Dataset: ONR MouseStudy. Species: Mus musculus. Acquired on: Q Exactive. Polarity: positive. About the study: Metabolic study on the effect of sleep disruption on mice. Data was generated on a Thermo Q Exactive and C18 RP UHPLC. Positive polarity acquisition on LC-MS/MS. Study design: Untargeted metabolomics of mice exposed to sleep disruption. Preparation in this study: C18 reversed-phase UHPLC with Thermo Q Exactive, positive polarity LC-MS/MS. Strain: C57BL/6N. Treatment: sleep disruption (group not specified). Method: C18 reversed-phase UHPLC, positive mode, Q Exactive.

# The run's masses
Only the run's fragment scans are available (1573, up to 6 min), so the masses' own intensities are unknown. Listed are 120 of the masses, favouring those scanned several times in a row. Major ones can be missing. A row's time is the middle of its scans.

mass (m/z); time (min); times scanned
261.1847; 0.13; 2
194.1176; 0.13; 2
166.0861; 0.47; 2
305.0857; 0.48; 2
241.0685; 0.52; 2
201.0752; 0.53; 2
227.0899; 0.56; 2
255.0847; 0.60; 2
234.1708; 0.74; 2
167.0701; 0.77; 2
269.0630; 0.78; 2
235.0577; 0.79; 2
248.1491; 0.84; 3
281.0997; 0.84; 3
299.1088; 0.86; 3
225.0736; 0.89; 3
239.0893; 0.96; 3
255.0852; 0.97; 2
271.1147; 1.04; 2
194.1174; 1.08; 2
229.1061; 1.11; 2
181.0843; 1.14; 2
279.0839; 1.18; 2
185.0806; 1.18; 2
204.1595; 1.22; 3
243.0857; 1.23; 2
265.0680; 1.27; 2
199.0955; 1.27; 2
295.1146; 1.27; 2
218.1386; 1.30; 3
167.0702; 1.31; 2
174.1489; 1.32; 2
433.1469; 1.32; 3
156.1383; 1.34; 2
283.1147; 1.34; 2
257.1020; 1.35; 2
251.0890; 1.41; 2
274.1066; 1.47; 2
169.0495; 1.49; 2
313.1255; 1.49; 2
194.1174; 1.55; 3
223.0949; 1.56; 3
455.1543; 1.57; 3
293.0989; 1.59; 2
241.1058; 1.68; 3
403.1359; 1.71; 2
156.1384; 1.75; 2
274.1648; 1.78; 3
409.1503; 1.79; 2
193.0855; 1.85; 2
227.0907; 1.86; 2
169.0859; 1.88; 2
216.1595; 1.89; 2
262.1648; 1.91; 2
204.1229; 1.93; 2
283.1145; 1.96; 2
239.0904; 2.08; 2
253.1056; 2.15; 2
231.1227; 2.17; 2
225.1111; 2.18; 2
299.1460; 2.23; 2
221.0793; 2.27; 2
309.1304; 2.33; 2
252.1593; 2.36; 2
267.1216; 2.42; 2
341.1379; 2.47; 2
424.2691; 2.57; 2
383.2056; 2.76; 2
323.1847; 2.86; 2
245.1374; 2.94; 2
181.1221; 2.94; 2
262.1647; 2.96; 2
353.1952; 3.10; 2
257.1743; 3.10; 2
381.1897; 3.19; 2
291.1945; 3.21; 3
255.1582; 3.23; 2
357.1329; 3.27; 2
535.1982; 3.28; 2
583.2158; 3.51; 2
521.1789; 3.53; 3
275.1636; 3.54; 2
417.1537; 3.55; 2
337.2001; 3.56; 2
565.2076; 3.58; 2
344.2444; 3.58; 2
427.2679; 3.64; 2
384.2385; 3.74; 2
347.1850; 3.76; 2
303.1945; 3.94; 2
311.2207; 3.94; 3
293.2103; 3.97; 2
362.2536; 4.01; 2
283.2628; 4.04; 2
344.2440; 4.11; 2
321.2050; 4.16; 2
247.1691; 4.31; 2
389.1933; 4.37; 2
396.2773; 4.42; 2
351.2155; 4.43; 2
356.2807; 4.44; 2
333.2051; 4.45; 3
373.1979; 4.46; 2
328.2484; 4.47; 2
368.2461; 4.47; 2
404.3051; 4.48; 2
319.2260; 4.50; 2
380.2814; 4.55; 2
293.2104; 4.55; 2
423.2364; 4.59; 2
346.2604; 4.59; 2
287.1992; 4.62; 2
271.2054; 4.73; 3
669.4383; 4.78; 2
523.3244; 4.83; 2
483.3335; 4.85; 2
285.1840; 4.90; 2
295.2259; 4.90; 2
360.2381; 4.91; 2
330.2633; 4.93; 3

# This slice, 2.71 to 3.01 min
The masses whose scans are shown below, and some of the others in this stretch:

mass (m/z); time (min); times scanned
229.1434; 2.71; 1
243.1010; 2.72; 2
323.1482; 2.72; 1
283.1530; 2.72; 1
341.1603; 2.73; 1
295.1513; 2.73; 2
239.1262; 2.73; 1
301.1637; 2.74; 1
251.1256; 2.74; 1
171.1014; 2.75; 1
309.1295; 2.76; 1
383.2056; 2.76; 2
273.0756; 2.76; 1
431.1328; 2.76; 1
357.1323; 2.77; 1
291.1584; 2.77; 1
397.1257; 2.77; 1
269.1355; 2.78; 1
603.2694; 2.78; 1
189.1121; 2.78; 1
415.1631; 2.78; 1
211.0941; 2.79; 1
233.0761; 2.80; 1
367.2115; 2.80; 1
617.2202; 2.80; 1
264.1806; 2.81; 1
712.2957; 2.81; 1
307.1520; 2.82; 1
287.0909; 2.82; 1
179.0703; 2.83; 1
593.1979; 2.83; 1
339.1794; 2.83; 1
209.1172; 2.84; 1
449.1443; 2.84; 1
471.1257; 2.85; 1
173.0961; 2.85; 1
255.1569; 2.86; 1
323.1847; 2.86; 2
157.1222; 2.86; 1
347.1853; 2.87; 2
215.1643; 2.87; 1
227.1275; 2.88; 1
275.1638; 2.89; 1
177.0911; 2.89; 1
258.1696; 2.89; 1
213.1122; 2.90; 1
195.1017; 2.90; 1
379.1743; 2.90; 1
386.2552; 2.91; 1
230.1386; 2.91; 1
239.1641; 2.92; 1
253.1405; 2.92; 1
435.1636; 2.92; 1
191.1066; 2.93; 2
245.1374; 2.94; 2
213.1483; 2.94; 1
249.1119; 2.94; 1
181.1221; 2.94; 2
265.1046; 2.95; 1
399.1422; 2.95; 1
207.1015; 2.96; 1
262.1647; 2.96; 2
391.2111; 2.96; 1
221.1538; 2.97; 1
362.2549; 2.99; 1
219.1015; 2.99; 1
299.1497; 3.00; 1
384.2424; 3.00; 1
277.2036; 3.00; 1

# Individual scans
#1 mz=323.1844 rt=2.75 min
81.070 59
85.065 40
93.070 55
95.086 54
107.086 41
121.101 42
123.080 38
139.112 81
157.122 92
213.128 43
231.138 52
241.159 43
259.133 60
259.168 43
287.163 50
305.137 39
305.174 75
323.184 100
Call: Likely formula C18H26O5 ([M+H]+, ion C18H27O5+). (p = 0.72).
Peak assignments: 81.070 C6H9+; 85.065 C5H9O+; 93.070 C7H9+; 95.086 C7H11+; 107.086 C8H11+; 123.080 C8H11O+; 139.112 C9H15O+; 157.122 C9H17O2+; 213.128 C15H17O+; 231.138 C15H19O2+; 241.159 C17H21O+; 259.133 C16H19O3+; 259.168 C17H23O2+; 287.163 C18H23O3+; 305.174 C18H25O4+; 323.184 C18H27O5+ (precursor)

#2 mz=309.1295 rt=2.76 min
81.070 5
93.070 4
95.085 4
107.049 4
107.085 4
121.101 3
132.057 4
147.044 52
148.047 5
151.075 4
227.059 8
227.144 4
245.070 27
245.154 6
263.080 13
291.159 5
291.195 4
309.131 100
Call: Low-mass fragments fit 107.085 C8H11+, 95.085 C7H11+, 93.070 C7H9+, 81.070 C6H9+.

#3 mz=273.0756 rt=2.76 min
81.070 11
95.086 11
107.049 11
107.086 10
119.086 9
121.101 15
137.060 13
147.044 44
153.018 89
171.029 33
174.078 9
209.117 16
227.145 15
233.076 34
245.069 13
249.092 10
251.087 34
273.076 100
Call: Composition C15H13O5+; not identified further. (p = 0.99).
Peak assignments: 107.049 C7H7O+; 137.060 C8H9O2+; 147.044 C9H7O2+; 153.018 C7H5O4+; 171.029 C7H7O5+; 273.076 C15H13O5+ (precursor)
Structure candidates for C15H12O5 [M+H]+, most likely first: Naringenin chalcone, O=C(C=Cc1ccc(O)cc1)c1c(O)cc(O)cc1O: 0.10; naringenin, O=C1CC(c2ccc(O)cc2)Oc2cc(O)cc(O)c21: 0.07; not listed: 0.83

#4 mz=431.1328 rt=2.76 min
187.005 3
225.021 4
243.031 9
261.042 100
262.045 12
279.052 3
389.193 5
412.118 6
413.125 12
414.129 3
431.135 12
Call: Neutral losses: H2O to 413.125.

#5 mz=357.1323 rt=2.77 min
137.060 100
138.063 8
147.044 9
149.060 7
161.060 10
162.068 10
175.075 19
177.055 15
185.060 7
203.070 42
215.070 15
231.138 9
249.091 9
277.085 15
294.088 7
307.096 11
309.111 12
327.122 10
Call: Composition C20H21O6+; not identified further. (p = 1.00).
Peak assignments: 137.060 C8H9O2+; 147.044 C9H7O2+; 149.060 C9H9O2+; 161.060 C10H9O2+; 175.075 C11H11O2+; 177.055 C10H9O3+; 185.060 C12H9O2+; 203.070 C12H11O3+; 215.070 C13H11O3+; 249.091 C17H13O2+; 277.085 C18H13O3+; 307.096 C19H15O4+; 309.111 C19H17O4+; 327.122 C19H19O5+
Structure candidates, most likely first: Balanophonin, COc1cc(C2Oc3c(OC)cc(C=CC=O)cc3C2CO)ccc1O as [M+H]+: 0.17; Erythro-Guaiacylglycerol-beta-coniferyl aldehyde ether, COc1cc(C(O)C(CO)Oc2ccc(C=CC=O)cc2OC)ccc1O as [M+H-H2O]+: 0.04; Pluviatilol, COc1cc(C2OCC3C(c4ccc5c(c4)OCO5)OCC23)ccc1O as [M+H]+: 0.03; not listed: 0.76

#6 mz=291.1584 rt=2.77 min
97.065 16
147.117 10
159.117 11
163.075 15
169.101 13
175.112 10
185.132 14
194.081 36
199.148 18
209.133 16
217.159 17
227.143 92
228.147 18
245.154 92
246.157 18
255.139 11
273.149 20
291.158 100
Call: Composition C17H23O4+; not identified further. (p = 1.00).
Peak assignments: 97.065 C6H9O+; 147.117 C11H15+; 159.117 C12H15+; 163.075 C10H11O2+; 169.101 C13H13+; 175.112 C12H15O+; 185.132 C14H17+; 199.148 C15H19+; 209.133 C16H17+; 217.159 C15H21O+; 227.143 C16H19O+; 245.154 C16H21O2+; 255.139 C17H19O2+; 273.149 C17H21O3+; 291.158 C17H23O4+ (precursor)

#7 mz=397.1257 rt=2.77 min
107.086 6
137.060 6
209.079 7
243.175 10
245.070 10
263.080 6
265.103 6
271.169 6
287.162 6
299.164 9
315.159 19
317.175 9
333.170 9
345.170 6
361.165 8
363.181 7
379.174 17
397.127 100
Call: Likely formula C20H22O7 ([M+Na]+, ion C20H22NaO7+).

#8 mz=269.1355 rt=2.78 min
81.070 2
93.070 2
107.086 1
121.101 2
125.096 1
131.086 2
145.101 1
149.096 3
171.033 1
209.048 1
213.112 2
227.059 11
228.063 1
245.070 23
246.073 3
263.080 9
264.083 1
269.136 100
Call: Composition C12H22NaO5+; not identified further. This ion alone may not settle the call.

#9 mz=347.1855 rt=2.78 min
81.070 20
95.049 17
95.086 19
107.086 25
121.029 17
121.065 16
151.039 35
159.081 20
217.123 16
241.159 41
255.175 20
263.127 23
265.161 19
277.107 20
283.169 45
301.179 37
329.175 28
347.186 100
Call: Composition C20H27O5+; not identified further. (p = 0.99).
Peak assignments: 81.070 C6H9+; 95.049 C6H7O+; 95.086 C7H11+; 107.086 C8H11+; 121.029 C7H5O2+; 121.065 C8H9O+; 151.039 C8H7O3+; 159.081 C11H11O+; 217.123 C14H17O2+; 241.159 C17H21O+; 255.175 C18H23O+; 263.127 C15H19O4+; 277.107 C15H17O5+; 283.169 C19H23O2+; 301.179 C19H25O3+; 329.175 C20H25O4+; 347.186 C20H27O5+ (precursor)

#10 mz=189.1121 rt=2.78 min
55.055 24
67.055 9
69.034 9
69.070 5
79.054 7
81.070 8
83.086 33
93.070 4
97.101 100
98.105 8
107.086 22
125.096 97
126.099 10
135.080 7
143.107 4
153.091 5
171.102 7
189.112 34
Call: Level 2: Azelaic acid | C9H16O4 | [M+H]+ | O=C(O)CCCCCCCC(=O)O. (Lipids and lipid-like molecules > Fatty Acyls).
Peak assignments: 55.055 C4H7+; 67.055 C5H7+; 69.034 C4H5O+; 69.070 C5H9+; 79.054 C6H7+; 81.070 C6H9+; 83.086 C6H11+; 93.070 C7H9+; 97.101 C7H13+; 107.086 C8H11+; 125.096 C8H13O+; 135.080 C9H11O+; 143.107 C8H15O2+; 153.091 C9H13O2+; 171.102 C9H15O3+; 189.112 C9H17O4+ (precursor)

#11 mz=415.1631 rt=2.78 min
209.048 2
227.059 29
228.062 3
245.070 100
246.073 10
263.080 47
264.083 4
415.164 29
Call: Tentative formulas, best first: C16H33O8P2+, score 0.09; C17H27N4O6S+, score 0.08.

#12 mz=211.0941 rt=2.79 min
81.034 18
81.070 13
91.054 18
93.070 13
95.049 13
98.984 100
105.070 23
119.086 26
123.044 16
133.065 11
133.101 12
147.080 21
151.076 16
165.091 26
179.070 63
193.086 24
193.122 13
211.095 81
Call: Appears at about the same time as scan 10, and the two masses fit one molecule, C9H16O4, as [M+H]+ there and [M+Na]+ here. The ion is then C9H16NaO4+.
Peak assignments: 81.034 C5H5O+; 81.070 C6H9+; 91.054 C7H7+; 93.070 C7H9+; 95.049 C6H7O+; 105.070 C8H9+; 119.086 C9H11+; 123.044 C7H7O2+; 133.065 C9H9O+; 151.076 C9H11O2+; 211.095 C9H16NaO4+ (precursor)

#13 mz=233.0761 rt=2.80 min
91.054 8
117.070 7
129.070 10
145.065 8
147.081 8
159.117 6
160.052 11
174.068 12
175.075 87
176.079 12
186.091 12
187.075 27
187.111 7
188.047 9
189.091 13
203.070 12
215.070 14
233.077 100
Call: Comes out with scan 10, and together they fit one molecule, C9H16O4, as [M+H]+ there and [M+2Na-H]+ here. Going by this scan only: Tentative composition C11H14NaO4+. This spectrum alone may not be enough to confirm it. (p = 0.59).
Peak assignments: 91.054 C7H7+; 117.070 C9H9+; 129.070 C10H9+; 145.065 C10H9O+; 147.081 C10H11O+; 175.075 C11H11O2+; 233.077 C11H14NaO4+ (precursor)

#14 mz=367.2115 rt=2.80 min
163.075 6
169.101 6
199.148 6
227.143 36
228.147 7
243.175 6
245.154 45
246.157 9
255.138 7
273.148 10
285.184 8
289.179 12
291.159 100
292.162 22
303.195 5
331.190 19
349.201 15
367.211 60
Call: Likely formula C20H30O6 ([M+H]+, ion C20H31O6+). (p = 0.93).
Peak assignments: 163.075 C10H11O2+; 169.101 C13H13+; 199.148 C15H19+; 243.175 C17H23O+; 245.154 C16H21O2+; 255.138 C17H19O2+; 273.148 C17H21O3+; 285.184 C19H25O2+; 289.179 C18H25O3+; 291.159 C17H23O4+; 303.195 C19H27O3+; 331.190 C20H27O4+; 349.201 C20H29O5+; 367.211 C20H31O6+ (precursor)

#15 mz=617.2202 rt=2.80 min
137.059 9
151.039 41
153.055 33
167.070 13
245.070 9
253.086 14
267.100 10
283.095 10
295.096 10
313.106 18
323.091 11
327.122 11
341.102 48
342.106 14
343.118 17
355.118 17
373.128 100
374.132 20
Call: Likely formula C31H36O13 ([M+H]+, ion C31H37O13+). (p = 0.86).
Peak assignments: 137.059 C8H9O2+; 151.039 C8H7O3+; 153.055 C8H9O3+; 167.070 C9H11O3+; 253.086 C16H13O3+; 267.100 C17H15O3+; 283.095 C17H15O4+; 295.096 C18H15O4+; 313.106 C18H17O5+; 323.091 C19H15O5+; 327.122 C19H19O5+; 341.102 C19H17O6+; 343.118 C19H19O6+; 355.118 C20H19O6+; 373.128 C20H21O7+

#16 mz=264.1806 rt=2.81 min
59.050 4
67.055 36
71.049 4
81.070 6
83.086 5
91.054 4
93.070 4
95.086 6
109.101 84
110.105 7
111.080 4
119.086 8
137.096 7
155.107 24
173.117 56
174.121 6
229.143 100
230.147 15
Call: Tentative composition C12H26NO5+. This ion alone may not settle the call. (p = 0.60).
Peak assignments: 67.055 C5H7+; 81.070 C6H9+; 83.086 C6H11+; 93.070 C7H9+; 95.086 C7H11+; 109.101 C8H13+; 119.086 C9H11+; 137.096 C9H13O+; 155.107 C9H15O2+; 173.117 C9H17O3+; 229.143 C12H21O4+

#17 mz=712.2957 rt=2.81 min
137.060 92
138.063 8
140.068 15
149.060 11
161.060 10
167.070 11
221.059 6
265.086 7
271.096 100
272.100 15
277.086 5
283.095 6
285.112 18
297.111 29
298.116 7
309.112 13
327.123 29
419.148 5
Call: Likely formula C37H42O13 ([M+NH4]+, ion C37H46NO13+). (p = 0.80).
Peak assignments: 137.060 C8H9O2+; 149.060 C9H9O2+; 161.060 C10H9O2+; 167.070 C9H11O3+; 221.059 C15H9O2+; 265.086 C17H13O3+; 271.096 C16H15O4+; 277.086 C18H13O3+; 283.095 C17H15O4+; 285.112 C17H17O4+; 297.111 C18H17O4+; 309.112 C19H17O4+; 327.123 C19H19O5+; 419.148 C25H23O6+

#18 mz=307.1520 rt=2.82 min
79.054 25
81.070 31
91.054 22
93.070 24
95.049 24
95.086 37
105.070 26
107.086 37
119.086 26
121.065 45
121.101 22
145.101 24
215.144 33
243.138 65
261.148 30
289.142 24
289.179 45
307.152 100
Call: Composition C17H23O5+; not identified further. (p = 1.00).
Peak assignments: 79.054 C6H7+; 81.070 C6H9+; 91.054 C7H7+; 93.070 C7H9+; 95.049 C6H7O+; 95.086 C7H11+; 105.070 C8H9+; 107.086 C8H11+; 119.086 C9H11+; 121.065 C8H9O+; 145.101 C11H13+; 215.144 C15H19O+; 243.138 C16H19O2+; 261.148 C16H21O3+; 289.142 C17H21O4+; 307.152 C17H23O5+ (precursor)
Structure candidates for C17H22O5 [M+H]+, most likely first: Tenulin, CC1CC2OC(=O)C3(C)C2C(OC3(C)O)C2(C)C(=O)C=CC12: 0.16; not listed: 0.84

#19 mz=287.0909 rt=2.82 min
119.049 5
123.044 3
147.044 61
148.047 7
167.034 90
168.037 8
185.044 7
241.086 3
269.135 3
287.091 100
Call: Putatively Sakuranetin (C16H14O5, [M+H]+): COc1cc(O)c2c(c1)OC(c1ccc(O)cc1)CC2=O. Belongs to Phenylpropanoids and polyketides > Flavonoids.
Peak assignments: 119.049 C8H7O+; 123.044 C7H7O2+; 147.044 C9H7O2+; 167.034 C8H7O4+; 287.091 C16H15O5+ (precursor)

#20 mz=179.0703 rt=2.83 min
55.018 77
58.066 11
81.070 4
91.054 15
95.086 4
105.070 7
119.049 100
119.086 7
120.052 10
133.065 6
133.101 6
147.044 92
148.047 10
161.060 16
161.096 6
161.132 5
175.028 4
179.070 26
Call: Composition C10H11O3+; not identified further. (p = 1.00).
Peak assignments: 55.018 C3H3O+; 91.054 C7H7+; 105.070 C8H9+; 119.049 C8H7O+; 133.065 C9H9O+; 147.044 C9H7O2+; 161.060 C10H9O2+; 179.070 C10H11O3+ (precursor)

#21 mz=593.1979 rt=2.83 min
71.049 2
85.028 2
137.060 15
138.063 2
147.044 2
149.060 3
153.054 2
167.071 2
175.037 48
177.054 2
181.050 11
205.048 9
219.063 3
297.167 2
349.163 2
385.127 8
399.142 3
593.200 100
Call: Tentative composition C30H34NaO11+. (p = 0.58).
Peak assignments: 71.049 C4H7O+; 85.028 C4H5O2+; 137.060 C8H9O2+; 147.044 C9H7O2+; 149.060 C9H9O2+; 153.054 C8H9O3+; 167.071 C9H11O3+; 175.037 C8H8NaO3+; 177.054 C10H9O3+; 181.050 C9H9O4+; 205.048 C9H10NaO4+; 297.167 C14H26NaO5+; 593.200 C30H34NaO11+ (precursor)

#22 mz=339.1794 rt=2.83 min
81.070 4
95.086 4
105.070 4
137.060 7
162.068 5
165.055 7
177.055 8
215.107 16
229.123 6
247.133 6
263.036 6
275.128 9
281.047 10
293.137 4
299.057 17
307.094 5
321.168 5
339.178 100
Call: Tentative composition C18H27O6+. (p = 0.51).
Peak assignments: 81.070 C6H9+; 95.086 C7H11+; 105.070 C8H9+; 137.060 C8H9O2+; 165.055 C9H9O3+; 177.055 C10H9O3+; 229.123 C15H17O2+; 247.133 C15H19O3+; 275.128 C16H19O4+; 293.137 C16H21O5+; 321.168 C18H25O5+; 339.178 C18H27O6+ (precursor)

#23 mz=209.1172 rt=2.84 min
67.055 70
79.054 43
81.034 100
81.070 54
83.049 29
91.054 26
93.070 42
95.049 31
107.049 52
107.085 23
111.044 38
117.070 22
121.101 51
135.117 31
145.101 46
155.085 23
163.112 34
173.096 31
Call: Composition C12H17O3+; not identified further. (p = 1.00).
Peak assignments: 67.055 C5H7+; 79.054 C6H7+; 81.034 C5H5O+; 81.070 C6H9+; 83.049 C5H7O+; 91.054 C7H7+; 93.070 C7H9+; 95.049 C6H7O+; 107.049 C7H7O+; 107.085 C8H11+; 111.044 C6H7O2+; 117.070 C9H9+; 135.117 C10H15+; 145.101 C11H13+; 155.085 C12H11+; 163.112 C11H15O+; 173.096 C12H13O+

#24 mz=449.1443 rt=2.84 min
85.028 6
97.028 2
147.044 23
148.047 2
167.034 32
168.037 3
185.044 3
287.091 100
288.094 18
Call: Likely formula C22H24O10 ([M+H]+, ion C22H25O10+). (p = 1.00). Class: Flavonoids.
Peak assignments: 85.028 C4H5O2+; 147.044 C9H7O2+; 167.034 C8H7O4+; 287.091 C16H15O5+
Structure candidates for C22H24O10 [M+H]+, most likely first: Sakuranin, COc1cc2c(c(OC3OC(CO)C(O)C(O)C3O)c1)C(=O)CC(c1ccc(O)cc1)O2: 0.35; COc1cc(O)c2c(c1)OC(c1ccc(OC3OC(CO)C(O)C(O)C3O)cc1)CC2=O: 0.12; not listed: 0.53

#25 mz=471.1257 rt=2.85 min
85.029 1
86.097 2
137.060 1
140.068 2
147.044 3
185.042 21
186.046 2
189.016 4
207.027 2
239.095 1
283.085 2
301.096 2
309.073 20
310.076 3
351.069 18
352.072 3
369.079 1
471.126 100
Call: Elutes with scan 24, and the two masses fit one molecule, C22H24O10, as [M+H]+ there and [M+Na]+ here. Tentatively Sakuranin, COc1cc2c(c(OC3OC(CO)C(O)C(O)C3O)c1)C(=O)CC(c1ccc(O)cc1)O2 or a related isomer (C22H24O10, [M+Na]+). (p = 0.54). Class: Flavonoids.
Peak assignments: 85.029 C4H5O2+; 147.044 C9H7O2+; 185.042 C6H10NaO5+; 189.016 C8H6NaO4+; 207.027 C8H8NaO5+; 309.073 C16H14NaO5+; 471.126 C22H24NaO10+ (precursor)

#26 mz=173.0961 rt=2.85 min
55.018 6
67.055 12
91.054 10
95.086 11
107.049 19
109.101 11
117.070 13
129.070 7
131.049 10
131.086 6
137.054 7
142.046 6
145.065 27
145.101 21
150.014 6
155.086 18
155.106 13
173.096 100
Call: Composition C12H13O+; not identified further. (p = 1.00).
Peak assignments: 55.018 C3H3O+; 67.055 C5H7+; 91.054 C7H7+; 107.049 C7H7O+; 117.070 C9H9+; 129.070 C10H9+; 131.049 C9H7O+; 131.086 C10H11+; 145.065 C10H9O+; 145.101 C11H13+; 155.086 C12H11+; 173.096 C12H13O+ (precursor)

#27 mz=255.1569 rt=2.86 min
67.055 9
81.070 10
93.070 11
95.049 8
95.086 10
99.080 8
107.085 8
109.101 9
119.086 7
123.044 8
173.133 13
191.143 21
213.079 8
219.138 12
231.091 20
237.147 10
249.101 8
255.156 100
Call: Neutral losses: H2O to 237.147.

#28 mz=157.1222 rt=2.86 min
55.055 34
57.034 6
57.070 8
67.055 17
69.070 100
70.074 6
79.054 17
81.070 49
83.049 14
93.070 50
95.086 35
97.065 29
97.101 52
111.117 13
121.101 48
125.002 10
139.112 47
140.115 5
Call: Tentatively Delta-nonalactone, CCCCC1CCCC(=O)O1 or a related isomer (C9H16O2, [M+H]+). (p = 0.50). Class: Lactones.
Peak assignments: 55.055 C4H7+; 57.034 C3H5O+; 57.070 C4H9+; 67.055 C5H7+; 69.070 C5H9+; 79.054 C6H7+; 81.070 C6H9+; 83.049 C5H7O+; 93.070 C7H9+; 95.086 C7H11+; 97.065 C6H9O+; 97.101 C7H13+; 111.117 C8H15+; 139.112 C9H15O+
Structure candidates for C9H16O2 [M+H]+, most likely first: Delta-nonalactone, CCCCC1CCCC(=O)O1: 0.19; -Nonanolactone, CCCCCC1CCC(=O)O1: 0.14; 3-Methyl-4-octanolide, CCCCC1OC(=O)CC1C: 0.05; 4-Hydroxynonenal, CCCCCC(O)C=CC=O: 0.03; not listed: 0.59

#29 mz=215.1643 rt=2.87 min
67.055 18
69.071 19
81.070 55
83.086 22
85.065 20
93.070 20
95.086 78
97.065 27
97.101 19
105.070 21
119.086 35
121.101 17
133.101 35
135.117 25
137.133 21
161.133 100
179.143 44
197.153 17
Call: Likely formula C12H22O3 ([M+H]+, ion C12H23O3+). (p = 0.85).
Peak assignments: 67.055 C5H7+; 69.071 C5H9+; 81.070 C6H9+; 83.086 C6H11+; 85.065 C5H9O+; 93.070 C7H9+; 95.086 C7H11+; 97.065 C6H9O+; 97.101 C7H13+; 105.070 C8H9+; 119.086 C9H11+; 135.117 C10H15+; 137.133 C10H17+; 161.133 C12H17+; 179.143 C12H19O+; 197.153 C12H21O2+

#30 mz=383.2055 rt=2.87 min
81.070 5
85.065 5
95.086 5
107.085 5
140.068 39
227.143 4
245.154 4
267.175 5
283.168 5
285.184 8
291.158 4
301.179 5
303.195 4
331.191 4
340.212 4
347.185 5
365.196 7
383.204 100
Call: Tentative composition C20H31O7+. This ion alone may not settle the call. (p = 0.80).
Peak assignments: 81.070 C6H9+; 85.065 C5H9O+; 95.086 C7H11+; 107.085 C8H11+; 245.154 C16H21O2+; 267.175 C19H23O+; 283.168 C19H23O2+; 285.184 C19H25O2+; 291.158 C17H23O4+; 301.179 C19H25O3+; 303.195 C19H27O3+; 347.185 C20H27O5+; 365.196 C20H29O6+; 383.204 C20H31O7+ (precursor)

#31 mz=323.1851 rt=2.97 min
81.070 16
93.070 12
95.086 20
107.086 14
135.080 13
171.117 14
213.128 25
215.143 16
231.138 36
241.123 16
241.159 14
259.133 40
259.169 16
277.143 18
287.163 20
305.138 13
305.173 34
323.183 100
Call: Likely formula C18H26O5 ([M+H]+, ion C18H27O5+). (p = 0.94).
Peak assignments: 81.070 C6H9+; 93.070 C7H9+; 95.086 C7H11+; 107.086 C8H11+; 135.080 C9H11O+; 171.117 C13H15+; 213.128 C15H17O+; 215.143 C15H19O+; 231.138 C15H19O2+; 241.123 C16H17O2+; 241.159 C17H21O+; 259.133 C16H19O3+; 259.169 C17H23O2+; 277.143 C16H21O4+; 287.163 C18H23O3+; 305.173 C18H25O4+; 323.183 C18H27O5+ (precursor)

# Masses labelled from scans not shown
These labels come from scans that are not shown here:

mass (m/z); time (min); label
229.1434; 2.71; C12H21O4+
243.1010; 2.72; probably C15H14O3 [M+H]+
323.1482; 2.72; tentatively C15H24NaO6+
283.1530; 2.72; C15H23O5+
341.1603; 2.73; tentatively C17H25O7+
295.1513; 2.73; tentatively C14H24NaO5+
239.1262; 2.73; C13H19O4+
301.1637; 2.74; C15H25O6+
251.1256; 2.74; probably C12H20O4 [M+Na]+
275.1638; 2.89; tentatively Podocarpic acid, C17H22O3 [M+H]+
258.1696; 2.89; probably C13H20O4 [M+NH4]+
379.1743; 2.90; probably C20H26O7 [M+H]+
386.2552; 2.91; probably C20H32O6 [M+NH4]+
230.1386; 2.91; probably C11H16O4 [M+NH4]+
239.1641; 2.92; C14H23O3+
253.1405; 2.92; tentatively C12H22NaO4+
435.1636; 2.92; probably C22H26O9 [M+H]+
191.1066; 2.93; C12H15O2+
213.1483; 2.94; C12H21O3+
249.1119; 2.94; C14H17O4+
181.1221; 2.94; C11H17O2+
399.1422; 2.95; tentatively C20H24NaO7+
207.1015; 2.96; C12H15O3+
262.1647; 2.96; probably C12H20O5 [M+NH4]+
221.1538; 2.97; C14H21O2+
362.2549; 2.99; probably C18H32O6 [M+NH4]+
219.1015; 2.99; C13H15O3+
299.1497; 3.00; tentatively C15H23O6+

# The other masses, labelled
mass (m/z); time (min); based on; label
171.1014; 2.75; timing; probably [M+H-H2O]+ of the molecule that gives 189.1121 (putatively Azelaic acid)
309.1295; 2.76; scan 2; unknown
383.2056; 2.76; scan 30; tentatively C20H31O7+
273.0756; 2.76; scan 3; C15H13O5+
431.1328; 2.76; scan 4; unknown
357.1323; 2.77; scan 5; C20H21O6+
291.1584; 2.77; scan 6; C17H23O4+
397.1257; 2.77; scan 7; probably C20H22O7 [M+Na]+
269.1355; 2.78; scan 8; probably C12H22NaO5+
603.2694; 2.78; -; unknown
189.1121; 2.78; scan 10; putatively Azelaic acid, C9H16O4 [M+H]+
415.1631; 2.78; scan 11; unknown
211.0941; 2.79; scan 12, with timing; probably [M+Na]+ of the molecule that gives 189.1121 (putatively Azelaic acid)
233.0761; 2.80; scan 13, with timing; tentatively C11H14NaO4+, though it may just be [M+2Na-H]+ of the molecule that gives 189.1121 (putatively Azelaic acid)
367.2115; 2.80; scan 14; probably C20H30O6 [M+H]+
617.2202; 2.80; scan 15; probably C31H36O13 [M+H]+
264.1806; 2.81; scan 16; tentatively C12H26NO5+
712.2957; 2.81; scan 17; probably C37H42O13 [M+NH4]+
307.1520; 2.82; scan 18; C17H23O5+
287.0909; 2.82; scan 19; putatively Sakuranetin, C16H14O5 [M+H]+
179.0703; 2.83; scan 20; C10H11O3+
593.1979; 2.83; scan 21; tentatively C30H34NaO11+
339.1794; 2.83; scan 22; tentatively C18H27O6+
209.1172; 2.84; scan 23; C12H17O3+
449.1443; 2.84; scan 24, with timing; probably [M+H]+ of the molecule that gives 471.1257 (tentatively Sakuranin or an isomer)
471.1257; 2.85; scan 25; tentatively Sakuranin or an isomer, C22H24O10 [M+Na]+
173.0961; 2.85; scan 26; C12H13O+
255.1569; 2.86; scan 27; unknown
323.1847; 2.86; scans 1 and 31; probably C18H26O5 [M+H]+
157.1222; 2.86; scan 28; tentatively Delta-nonalactone or an isomer, C9H16O2 [M+H]+
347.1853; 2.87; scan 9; C20H27O5+
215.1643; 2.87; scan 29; probably C12H22O3 [M+H]+
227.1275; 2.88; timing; probably [M+H-H2O]+ of the molecule that gives 262.1647 (C12H20O5)
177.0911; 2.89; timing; probably [M+H-2H2O]+ of the molecule that gives 230.1386 (C11H16O4)
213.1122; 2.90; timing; probably [M+H]+ of the molecule that gives 230.1386 (C11H16O4)
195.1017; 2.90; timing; probably [M+H-H2O]+ of the molecule that gives 230.1386 (C11H16O4)
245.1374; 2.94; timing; probably [M+H]+ of the molecule that gives 262.1647 (C12H20O5)
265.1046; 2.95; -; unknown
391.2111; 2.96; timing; probably [M+Na]+ of the molecule that gives 386.2552 (C20H32O6)
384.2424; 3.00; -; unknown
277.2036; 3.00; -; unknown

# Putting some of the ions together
- At 2.78 min, 3 masses probably come from one molecule, putatively Azelaic acid (C9H16O4): 189.1121 [M+H]+, 211.0941 [M+Na]+ and 171.1014 [M+H-H2O]+.
- At 2.85 min, 2 masses probably come from one molecule, tentatively Sakuranin or an isomer (C22H24O10): 471.1257 [M+Na]+ and 449.1443 [M+H]+.
- At 2.91 min, 2 masses probably come from one molecule, C20H32O6: 386.2552 [M+NH4]+ and 391.2111 [M+Na]+.
- At 2.91 min, 4 masses probably come from one molecule, C11H16O4: 230.1386 [M+NH4]+, 213.1122 [M+H]+, 195.1017 [M+H-H2O]+ and 177.0911 [M+H-2H2O]+.
- At 2.96 min, 3 masses probably come from one molecule, C12H20O5: 262.1647 [M+NH4]+, 245.1374 [M+H]+ and 227.1275 [M+H-H2O]+.